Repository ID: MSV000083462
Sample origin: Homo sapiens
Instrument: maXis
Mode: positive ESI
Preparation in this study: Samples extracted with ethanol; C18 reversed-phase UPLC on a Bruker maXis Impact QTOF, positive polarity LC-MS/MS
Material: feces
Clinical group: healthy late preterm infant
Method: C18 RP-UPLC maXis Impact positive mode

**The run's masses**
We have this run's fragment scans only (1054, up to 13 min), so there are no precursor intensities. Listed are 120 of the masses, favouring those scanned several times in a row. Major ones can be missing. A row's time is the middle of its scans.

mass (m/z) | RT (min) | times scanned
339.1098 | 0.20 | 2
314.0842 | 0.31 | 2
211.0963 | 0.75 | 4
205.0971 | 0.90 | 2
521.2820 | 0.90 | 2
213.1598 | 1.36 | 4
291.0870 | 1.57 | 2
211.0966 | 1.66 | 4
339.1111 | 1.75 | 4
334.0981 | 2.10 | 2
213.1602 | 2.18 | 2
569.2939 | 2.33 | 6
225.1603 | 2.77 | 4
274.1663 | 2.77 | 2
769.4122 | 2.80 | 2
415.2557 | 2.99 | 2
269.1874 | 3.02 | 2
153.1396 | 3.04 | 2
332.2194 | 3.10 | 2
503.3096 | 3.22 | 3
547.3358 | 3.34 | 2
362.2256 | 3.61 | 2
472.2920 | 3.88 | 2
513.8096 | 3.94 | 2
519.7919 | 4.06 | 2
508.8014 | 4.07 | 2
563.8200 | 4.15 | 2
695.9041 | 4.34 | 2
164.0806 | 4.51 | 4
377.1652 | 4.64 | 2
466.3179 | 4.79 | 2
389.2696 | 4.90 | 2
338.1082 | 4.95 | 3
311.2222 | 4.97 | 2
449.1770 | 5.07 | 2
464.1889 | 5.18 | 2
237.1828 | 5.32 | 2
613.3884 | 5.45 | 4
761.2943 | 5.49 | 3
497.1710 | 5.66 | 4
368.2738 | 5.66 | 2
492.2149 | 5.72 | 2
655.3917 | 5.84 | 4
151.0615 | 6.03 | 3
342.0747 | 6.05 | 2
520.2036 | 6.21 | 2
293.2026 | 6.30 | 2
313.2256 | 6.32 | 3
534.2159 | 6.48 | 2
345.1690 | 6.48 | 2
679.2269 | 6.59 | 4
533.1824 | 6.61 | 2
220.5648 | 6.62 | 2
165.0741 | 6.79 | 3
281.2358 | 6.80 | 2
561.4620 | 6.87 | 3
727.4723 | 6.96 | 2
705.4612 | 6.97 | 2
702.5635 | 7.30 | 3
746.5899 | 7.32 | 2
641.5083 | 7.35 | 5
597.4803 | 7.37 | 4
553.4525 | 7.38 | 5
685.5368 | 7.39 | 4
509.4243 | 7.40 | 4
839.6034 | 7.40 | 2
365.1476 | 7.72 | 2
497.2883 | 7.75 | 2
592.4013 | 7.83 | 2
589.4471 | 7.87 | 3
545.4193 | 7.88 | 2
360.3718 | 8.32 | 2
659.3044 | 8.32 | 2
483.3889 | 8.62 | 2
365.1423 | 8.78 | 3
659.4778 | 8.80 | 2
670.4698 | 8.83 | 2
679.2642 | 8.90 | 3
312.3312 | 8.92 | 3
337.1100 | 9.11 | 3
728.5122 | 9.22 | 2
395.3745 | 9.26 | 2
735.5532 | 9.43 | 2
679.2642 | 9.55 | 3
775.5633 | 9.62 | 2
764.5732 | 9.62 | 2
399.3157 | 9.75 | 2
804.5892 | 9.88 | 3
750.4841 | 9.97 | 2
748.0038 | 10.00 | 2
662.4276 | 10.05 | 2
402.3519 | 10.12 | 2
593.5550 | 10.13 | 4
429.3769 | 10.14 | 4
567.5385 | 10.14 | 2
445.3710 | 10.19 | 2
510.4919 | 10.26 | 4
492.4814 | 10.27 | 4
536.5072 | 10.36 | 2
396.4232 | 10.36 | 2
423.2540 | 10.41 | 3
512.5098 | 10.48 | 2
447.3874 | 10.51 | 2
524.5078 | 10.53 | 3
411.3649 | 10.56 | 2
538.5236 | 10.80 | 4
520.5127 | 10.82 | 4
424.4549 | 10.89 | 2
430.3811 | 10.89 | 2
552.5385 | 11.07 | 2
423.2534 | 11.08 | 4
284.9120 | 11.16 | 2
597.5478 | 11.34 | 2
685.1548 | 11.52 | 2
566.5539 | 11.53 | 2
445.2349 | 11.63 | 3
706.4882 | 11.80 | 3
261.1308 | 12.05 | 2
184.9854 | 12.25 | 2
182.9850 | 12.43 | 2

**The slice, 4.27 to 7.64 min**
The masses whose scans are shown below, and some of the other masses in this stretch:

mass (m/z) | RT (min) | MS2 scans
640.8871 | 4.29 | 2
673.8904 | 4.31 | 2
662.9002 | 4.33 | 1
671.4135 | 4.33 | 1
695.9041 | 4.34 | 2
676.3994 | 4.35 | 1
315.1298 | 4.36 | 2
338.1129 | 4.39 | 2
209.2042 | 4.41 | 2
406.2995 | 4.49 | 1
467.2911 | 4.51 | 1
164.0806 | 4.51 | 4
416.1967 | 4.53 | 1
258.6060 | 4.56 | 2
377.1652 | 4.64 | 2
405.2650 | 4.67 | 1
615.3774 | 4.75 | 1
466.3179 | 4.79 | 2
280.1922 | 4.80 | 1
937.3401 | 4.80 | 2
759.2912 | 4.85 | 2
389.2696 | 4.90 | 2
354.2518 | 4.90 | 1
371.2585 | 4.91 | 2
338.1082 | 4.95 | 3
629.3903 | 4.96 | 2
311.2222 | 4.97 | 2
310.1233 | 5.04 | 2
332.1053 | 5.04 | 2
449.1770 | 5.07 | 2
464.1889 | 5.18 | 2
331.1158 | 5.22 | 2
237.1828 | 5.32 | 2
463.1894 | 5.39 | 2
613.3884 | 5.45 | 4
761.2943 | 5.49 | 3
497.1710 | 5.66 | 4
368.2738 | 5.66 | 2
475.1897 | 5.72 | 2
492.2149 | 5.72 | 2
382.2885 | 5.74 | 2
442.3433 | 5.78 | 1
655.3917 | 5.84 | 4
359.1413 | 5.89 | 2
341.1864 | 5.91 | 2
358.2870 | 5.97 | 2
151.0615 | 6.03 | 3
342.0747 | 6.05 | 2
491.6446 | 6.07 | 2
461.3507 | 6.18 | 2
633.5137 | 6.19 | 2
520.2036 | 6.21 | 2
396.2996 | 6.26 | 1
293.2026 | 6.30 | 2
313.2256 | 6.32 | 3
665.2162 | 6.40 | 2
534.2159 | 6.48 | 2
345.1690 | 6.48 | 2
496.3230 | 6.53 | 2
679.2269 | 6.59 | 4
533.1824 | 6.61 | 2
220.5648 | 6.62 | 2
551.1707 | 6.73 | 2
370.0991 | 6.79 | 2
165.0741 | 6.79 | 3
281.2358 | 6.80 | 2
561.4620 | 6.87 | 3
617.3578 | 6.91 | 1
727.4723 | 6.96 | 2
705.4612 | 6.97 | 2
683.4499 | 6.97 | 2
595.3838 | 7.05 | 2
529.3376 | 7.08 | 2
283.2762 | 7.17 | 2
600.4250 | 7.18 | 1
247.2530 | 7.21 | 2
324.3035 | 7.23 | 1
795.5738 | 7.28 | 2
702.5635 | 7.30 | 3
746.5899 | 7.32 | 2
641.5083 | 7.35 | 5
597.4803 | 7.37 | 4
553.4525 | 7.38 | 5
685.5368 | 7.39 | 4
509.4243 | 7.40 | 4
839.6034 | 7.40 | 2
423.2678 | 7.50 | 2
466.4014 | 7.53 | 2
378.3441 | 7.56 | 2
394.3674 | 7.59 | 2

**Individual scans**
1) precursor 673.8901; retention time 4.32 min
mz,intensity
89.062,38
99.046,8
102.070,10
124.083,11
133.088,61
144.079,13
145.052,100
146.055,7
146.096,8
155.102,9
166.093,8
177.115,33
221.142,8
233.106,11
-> Fragments with one fitting formula: 89.062 C4H9O2+.

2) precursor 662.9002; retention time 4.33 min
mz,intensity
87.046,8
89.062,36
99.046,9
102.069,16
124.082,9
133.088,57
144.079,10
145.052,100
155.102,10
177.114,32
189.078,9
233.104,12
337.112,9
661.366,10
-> Fragments with one fitting formula: 99.046 C5H7O2+, 89.062 C4H9O2+, 87.046 C4H7O2+.

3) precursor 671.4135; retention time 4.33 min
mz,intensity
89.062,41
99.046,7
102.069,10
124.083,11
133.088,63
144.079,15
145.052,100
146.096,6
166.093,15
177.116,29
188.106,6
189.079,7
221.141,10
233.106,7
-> Ion formula probably C35H55N6O7+. The call may need more than this one scan.
Structure candidates for C35H54N6O7 [M+H]+, most likely first:
  CC(C)CC(NC(=O)C(Cc1ccccc1)NC(=O)C1CCCN1C(=O)C1CCCN1C(=O)C(NC(=O)C(N)C(C)C)C(C)C)C(=O)O: 0.13
  none of these: 0.87
Assigned peaks:
  99.046 C5H7O2+
  146.096 C10H12N+

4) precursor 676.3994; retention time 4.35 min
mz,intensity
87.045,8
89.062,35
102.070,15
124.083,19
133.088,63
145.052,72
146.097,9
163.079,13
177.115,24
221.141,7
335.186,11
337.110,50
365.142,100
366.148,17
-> Fragments with one fitting formula: 89.062 C4H9O2+, 87.045 C4H7O2+.

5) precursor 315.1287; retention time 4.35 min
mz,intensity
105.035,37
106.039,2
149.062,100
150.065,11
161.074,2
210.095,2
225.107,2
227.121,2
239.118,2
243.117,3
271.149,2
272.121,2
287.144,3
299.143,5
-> Tentative formulas, best first: C16H19N4OS+ 0.24.

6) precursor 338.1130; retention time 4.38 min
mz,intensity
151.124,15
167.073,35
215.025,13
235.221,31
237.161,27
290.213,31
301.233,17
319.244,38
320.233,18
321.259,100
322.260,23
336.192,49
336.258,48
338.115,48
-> No annotation.

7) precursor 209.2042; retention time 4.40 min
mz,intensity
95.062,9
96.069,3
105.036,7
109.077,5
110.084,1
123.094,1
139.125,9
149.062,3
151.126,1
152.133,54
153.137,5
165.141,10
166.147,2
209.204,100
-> C13H25N2+; most likely C13H24N2 as [M+H]+. No structure assigned. Class: Azoles.
Structure candidates for C13H24N2 [M+H]+, most likely first:
  2,5-dipentyl-1H-imidazole, CCCCCc1cnc(CCCCC)[nH]1: 0.24
  3,5-dipentyl-1H-pyrazole, CCCCCc1cc(CCCCC)[nH]n1: 0.09
  4,5-dipentyl-1H-imidazole, CCCCCc1nc[nH]c1CCCCC: 0.08
  none of these: 0.59
Assigned peaks:
  95.062 C5H7N2+
  109.077 C6H9N2+
  139.125 C8H15N2+
  165.141 C10H17N2+
  209.204 precursor

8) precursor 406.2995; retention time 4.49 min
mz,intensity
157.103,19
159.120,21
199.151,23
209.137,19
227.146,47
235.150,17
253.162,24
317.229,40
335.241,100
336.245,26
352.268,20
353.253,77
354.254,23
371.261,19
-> [M+H]+ of C24H39NO4; best candidate, uncertain: CC(CCC(N)=O)C1CCC2C3C(O)CC4CC(O)CCC4(C)C3CC(=O)C12C. Class: Steroids and steroid derivatives.
Structure candidates for C24H39NO4 [M+H]+, most likely first:
  CC(CCC(N)=O)C1CCC2C3C(O)CC4CC(O)CCC4(C)C3CC(=O)C12C: 0.52
  none of these: 0.48
Assigned peaks:
  157.103 C12H13+
  199.151 C15H19+
  317.229 C24H29+
  335.241 C24H31O+
  352.268 C24H34NO+
  353.253 C24H33O2+
  371.261 C24H35O3+

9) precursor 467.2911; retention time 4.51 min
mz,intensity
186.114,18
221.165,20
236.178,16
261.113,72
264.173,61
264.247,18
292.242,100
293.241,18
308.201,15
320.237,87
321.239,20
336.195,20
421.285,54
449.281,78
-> Ion formula probably C23H39N4O6+.
Assigned peaks:
  186.114 C9H16NO3+
  221.165 C13H21N2O+
  236.178 C13H22N3O+
  261.113 C15H17O4+
  264.173 C14H22N3O2+
  264.247 C16H30N3+
  292.242 C17H30N3O+
  320.237 C18H30N3O2+
  421.285 C22H37N4O4+
  449.281 C23H37N4O5+

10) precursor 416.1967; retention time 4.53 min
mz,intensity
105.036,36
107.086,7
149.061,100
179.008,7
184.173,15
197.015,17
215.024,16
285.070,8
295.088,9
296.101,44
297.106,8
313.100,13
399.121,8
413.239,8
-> Ion formula probably C19H30NO9+.
Assigned peaks:
  105.036 C7H5O+
  107.086 C8H11+
  149.061 C9H9O2+
  296.101 C10H18NO9+

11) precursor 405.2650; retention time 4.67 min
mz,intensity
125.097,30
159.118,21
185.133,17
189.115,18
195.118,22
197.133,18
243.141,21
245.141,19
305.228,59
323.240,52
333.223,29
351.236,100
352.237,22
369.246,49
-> C24H37O5+; most likely C24H36O5 as [M+H]+. No structure assigned.
Structure candidates for C24H36O5 [M+H]+, most likely first:
  3a-7,12-diketo-cholanic-acid, CC(CCC(=O)O)C1CCC2C3C(=O)CC4CC(O)CCC4(C)C3CC(=O)C12C: 0.15
  none of these: 0.85
Assigned peaks:
  125.097 C8H13O+
  159.118 C12H15+
  185.133 C14H17+
  189.115 C9H17O4+
  195.118 C15H15+
  197.133 C15H17+
  243.141 C16H19O2+
  245.141 C12H21O5+
  305.228 C23H29+
  323.240 C23H31O+
  333.223 C24H29O+
  351.236 C24H31O2+
  369.246 C24H33O3+

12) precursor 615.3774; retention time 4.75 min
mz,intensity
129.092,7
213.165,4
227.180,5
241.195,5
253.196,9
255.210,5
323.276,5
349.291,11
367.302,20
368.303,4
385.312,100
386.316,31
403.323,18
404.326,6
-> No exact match. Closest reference: Cholic acid glucuronide, CC(CCC(=O)O)C1CCC2C3C(O)CC4CC(OC5OC(C(=O)O)C(O)C(O)C5O)CCC4(C)C3CC(O)C12C ([M+H]+ 585.3269), shifted by +30.0470 (+C2H6). So [M+H]+ of C32H54O11. The link is tentative.
Assigned peaks:
  213.165 C16H21+
  227.180 C17H23+
  241.195 C18H25+
  255.210 C19H27+
  385.312 C26H41O2+
  403.323 C26H43O3+

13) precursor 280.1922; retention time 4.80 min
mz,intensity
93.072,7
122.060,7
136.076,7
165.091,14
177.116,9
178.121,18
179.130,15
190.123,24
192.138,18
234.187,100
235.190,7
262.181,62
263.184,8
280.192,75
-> C16H26NO3+; most likely C16H25NO3 as [M+H]+. No structure assigned.
Assigned peaks:
  93.072 C7H9+
  122.060 C7H8NO+
  136.076 C8H10NO+
  165.091 C10H13O2+
  190.123 C12H16NO+
  192.138 C12H18NO+
  234.187 C15H24NO+
  262.181 C16H24NO2+
  280.192 precursor

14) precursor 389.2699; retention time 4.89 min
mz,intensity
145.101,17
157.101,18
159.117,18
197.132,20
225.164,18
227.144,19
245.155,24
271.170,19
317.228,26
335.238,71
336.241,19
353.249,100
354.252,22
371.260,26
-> [M+H-H2O]+ of C24H38O5, probably 7-Ketodeoxycholic acid, CC(CCC(=O)O)C1CCC2C3C(=O)CC4CC(O)CCC4(C)C3CC(O)C12C. Class: Steroids and steroid derivatives.
Structure candidates, most likely first:
  7-Ketodeoxycholic acid, CC(CCC(=O)O)C1CCC2C3C(=O)CC4CC(O)CCC4(C)C3CC(O)C12C as [M+H-H2O]+: 0.74
  9(11),(5beta)-Cholenic acid-3alpha-ol-12-one, CC(CCC(=O)O)C1CCC2C3CCC4CC(O)CCC4(C)C3=CC(=O)C12C as [M+H]+: 0.04
  none of these: 0.22
Assigned peaks:
  145.101 C11H13+
  157.101 C12H13+
  159.117 C12H15+
  197.132 C15H17+
  225.164 C17H21+
  227.144 C16H19O+
  245.155 C16H21O2+
  271.170 C18H23O2+
  317.228 C24H29+
  335.238 C24H31O+
  353.249 C24H33O2+
  371.260 C24H35O3+

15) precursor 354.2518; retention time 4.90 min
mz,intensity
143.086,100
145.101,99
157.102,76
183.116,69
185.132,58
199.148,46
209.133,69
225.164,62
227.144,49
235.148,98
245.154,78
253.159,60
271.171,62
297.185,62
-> Tentative formulas, best first: C22H32N3O+ 0.54. Top candidate: [M+H]+ of C22H31N3O. Under C22H32N3O+: peaks explained: 253.159 C18H21O+, 235.148 C18H19+, 227.144 C16H19O+, 225.164 C17H21+, 209.133 C16H17+, 199.148 C15H19+, 185.132 C14H17+, 183.116 C14H15+, 157.102 C12H13+, 145.101 C11H13+, 143.086 C11H11+.

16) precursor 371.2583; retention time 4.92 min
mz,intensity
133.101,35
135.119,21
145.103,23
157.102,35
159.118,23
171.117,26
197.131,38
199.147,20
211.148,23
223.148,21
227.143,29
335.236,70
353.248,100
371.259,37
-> Comes out with scan 14, and together they fit one molecule, C24H38O5, as [M+H-H2O]+ there and [M+H-2H2O]+ here. That would make the ion C24H35O3+.
Assigned peaks:
  133.101 C10H13+
  135.119 C10H15+
  145.103 C11H13+
  157.102 C12H13+
  159.118 C12H15+
  171.117 C13H15+
  197.131 C15H17+
  199.147 C15H19+
  211.148 C16H19+
  223.148 C17H19+
  227.143 C16H19O+
  335.236 C24H31O+
  353.248 C24H33O2+
  371.259 precursor

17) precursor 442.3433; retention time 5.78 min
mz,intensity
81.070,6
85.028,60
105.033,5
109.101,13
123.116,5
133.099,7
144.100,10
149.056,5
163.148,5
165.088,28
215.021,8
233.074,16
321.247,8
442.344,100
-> Unknown.

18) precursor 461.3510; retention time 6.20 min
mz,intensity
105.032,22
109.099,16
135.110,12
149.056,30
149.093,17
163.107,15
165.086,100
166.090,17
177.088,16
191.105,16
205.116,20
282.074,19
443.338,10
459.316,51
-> Neutral losses: H2O to 443.338. Fragments with one fitting formula: 163.107 C6H15N2O3+.

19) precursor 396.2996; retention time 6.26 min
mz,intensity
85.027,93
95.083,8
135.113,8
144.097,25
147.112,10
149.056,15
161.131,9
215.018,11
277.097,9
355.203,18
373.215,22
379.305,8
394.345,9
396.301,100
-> Fragments with one fitting formula: 147.112 C6H15N2O2+.

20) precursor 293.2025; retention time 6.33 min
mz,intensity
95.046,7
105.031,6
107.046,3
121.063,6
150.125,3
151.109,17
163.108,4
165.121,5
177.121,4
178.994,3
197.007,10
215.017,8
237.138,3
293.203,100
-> Neutral losses: C4H8 to 237.138.

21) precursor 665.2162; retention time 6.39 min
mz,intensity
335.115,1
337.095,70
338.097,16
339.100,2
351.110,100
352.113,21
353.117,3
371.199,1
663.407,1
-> Tentative formulas, best first: C42H33O8+ 0.12.

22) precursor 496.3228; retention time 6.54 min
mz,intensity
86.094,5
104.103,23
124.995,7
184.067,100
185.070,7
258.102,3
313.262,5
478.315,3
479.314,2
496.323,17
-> Tentative formulas, best first: C26H46N3O4S+ 0.12.

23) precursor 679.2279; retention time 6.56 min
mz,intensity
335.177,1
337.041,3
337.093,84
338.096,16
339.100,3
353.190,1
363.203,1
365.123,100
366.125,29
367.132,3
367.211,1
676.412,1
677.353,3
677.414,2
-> Tentative formulas, best first: C32H39O16+ 0.34.

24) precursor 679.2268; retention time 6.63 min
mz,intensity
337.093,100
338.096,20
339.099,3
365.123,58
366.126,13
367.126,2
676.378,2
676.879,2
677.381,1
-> Tentative formulas, best first: C32H39O16+ 0.32.

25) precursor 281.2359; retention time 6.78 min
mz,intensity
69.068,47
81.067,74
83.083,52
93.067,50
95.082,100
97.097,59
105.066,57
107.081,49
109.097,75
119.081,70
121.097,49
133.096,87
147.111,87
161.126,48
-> Unknown.

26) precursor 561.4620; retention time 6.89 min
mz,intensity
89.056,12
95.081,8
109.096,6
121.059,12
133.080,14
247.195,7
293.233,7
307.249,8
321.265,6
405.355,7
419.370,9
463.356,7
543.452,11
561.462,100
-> Neutral losses: H2O to 543.452.

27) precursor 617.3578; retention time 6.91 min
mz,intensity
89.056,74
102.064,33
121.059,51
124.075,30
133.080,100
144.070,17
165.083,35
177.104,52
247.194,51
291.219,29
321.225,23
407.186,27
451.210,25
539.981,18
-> Unassigned.

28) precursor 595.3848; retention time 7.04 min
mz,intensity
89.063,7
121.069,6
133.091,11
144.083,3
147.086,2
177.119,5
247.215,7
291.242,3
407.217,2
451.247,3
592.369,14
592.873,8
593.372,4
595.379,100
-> Ion formula probably C31H56NaO9+. This scan alone may not settle the call.

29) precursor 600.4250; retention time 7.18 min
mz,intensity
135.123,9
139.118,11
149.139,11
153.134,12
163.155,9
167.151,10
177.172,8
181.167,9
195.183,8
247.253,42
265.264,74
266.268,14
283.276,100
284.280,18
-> Fragments with one fitting formula: 163.155 C6H19N4O+, 149.139 C5H17N4O+.

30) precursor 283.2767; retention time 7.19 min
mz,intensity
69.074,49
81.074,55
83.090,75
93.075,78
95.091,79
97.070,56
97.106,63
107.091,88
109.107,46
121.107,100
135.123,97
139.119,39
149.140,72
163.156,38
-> Not annotated.

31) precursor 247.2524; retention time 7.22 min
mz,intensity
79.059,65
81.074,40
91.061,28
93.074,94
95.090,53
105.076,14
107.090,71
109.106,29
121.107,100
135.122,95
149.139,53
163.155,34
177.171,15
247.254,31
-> No annotation.

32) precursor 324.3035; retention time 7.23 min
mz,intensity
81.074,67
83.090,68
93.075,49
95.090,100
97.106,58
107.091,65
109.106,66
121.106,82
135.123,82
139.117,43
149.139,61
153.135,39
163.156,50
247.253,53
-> Unknown.

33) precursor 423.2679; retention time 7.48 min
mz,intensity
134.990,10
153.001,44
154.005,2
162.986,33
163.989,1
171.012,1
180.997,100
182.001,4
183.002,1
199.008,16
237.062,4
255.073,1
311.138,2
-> Tentative formulas, best first: C23H39N2O3S+ 0.23.

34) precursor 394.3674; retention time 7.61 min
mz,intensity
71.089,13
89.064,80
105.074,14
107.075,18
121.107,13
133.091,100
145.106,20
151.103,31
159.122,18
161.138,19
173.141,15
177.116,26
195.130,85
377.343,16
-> Neutral losses: NH3 to 377.343.

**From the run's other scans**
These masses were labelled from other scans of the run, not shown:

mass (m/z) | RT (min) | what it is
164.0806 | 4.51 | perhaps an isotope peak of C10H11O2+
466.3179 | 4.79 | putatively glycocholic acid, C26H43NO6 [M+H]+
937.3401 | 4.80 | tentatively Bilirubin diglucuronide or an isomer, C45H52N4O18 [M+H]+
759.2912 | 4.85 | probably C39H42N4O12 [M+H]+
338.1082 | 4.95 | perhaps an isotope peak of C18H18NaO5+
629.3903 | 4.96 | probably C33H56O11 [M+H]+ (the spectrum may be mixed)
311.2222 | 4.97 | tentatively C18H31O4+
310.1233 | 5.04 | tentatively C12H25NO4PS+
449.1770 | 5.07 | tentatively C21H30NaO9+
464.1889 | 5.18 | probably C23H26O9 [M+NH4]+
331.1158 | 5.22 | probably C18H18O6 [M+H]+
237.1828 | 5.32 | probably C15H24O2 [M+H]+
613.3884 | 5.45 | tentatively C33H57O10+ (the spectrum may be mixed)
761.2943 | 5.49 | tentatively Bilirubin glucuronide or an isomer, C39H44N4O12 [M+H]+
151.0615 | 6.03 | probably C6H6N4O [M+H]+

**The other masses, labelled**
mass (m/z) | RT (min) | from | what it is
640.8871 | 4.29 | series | likely a PEG-type polymer or detergent, one of a series with steps of C2H4O
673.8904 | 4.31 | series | likely a PEG-type polymer or detergent, one of a series with steps of C2H4O
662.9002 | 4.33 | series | likely a PEG-type polymer or detergent, one of a series with steps of C2H4O
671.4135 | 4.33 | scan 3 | tentatively C35H55N6O7+
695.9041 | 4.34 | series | likely a PEG-type polymer or detergent, one of a series with steps of C2H4O
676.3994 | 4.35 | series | likely a PEG-type polymer or detergent, one of a series with steps of C2H4O
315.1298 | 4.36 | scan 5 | unknown
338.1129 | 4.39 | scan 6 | unknown
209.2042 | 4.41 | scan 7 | probably C13H24N2 [M+H]+
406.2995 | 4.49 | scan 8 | tentatively CC(CCC(N)=O)C1CCC2C3C(O)CC4CC(O)CCC4(C)C3CC(=O)C12C, C24H39NO4 [M+H]+
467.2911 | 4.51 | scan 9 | tentatively C23H39N4O6+
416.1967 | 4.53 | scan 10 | tentatively C19H30NO9+
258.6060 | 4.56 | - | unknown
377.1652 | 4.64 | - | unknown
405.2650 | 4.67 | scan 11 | probably C24H36O5 [M+H]+
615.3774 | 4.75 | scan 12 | probably C32H54O11 [M+H]+
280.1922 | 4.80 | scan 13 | probably C16H25NO3 [M+H]+
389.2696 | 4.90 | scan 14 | likely 7-Ketodeoxycholic acid, C24H38O5 [M+H-H2O]+
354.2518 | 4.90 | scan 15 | unknown
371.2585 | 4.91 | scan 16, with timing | probably [M+H-2H2O]+ of the molecule that gives 389.2696 (likely 7-Ketodeoxycholic acid)
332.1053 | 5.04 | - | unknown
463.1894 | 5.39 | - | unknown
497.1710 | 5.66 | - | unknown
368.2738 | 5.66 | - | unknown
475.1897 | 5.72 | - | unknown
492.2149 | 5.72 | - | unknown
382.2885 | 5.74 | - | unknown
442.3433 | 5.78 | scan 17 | unknown
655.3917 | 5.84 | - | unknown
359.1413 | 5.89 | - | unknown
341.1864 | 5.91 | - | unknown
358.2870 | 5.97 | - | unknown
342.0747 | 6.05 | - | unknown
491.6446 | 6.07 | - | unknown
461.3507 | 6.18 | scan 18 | unknown
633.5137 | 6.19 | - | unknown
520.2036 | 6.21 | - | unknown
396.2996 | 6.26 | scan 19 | unknown
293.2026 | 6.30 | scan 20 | unknown
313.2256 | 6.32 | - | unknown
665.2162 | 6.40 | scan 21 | unknown
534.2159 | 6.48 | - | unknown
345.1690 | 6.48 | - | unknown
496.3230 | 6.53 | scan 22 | unknown
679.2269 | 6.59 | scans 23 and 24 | unknown
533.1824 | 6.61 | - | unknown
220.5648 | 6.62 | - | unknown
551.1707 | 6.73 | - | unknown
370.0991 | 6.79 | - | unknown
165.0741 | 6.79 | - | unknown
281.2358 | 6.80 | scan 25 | unknown
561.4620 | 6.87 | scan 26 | unknown
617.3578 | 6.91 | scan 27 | unknown
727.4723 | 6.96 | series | likely a PEG-type polymer or detergent, one of a series with steps of C2H4O
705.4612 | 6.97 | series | likely a PEG-type polymer or detergent, one of a series with steps of C2H4O
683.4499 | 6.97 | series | likely a PEG-type polymer or detergent, one of a series with steps of C2H4O
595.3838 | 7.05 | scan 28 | tentatively C31H56NaO9+
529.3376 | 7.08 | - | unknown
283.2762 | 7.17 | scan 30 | unknown
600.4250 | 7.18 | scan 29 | unknown
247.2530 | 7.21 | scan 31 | unknown
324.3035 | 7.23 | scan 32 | unknown
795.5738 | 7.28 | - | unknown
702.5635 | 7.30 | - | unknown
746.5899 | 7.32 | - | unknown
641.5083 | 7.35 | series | likely a PEG-type polymer or detergent, one of a series with steps of C2H4O
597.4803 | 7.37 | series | likely a PEG-type polymer or detergent, one of a series with steps of C2H4O
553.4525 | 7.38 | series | likely a PEG-type polymer or detergent, one of a series with steps of C2H4O
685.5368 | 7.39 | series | likely a PEG-type polymer or detergent, one of a series with steps of C2H4O
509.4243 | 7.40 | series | likely a PEG-type polymer or detergent, one of a series with steps of C2H4O
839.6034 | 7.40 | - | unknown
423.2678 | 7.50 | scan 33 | unknown
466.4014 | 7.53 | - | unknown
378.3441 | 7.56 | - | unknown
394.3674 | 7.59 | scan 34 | unknown

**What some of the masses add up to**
- At 4.90 min, 2 masses probably come from one molecule, likely 7-Ketodeoxycholic acid (C24H38O5): 389.2696 [M+H-H2O]+ and 371.2585 [M+H-2H2O]+.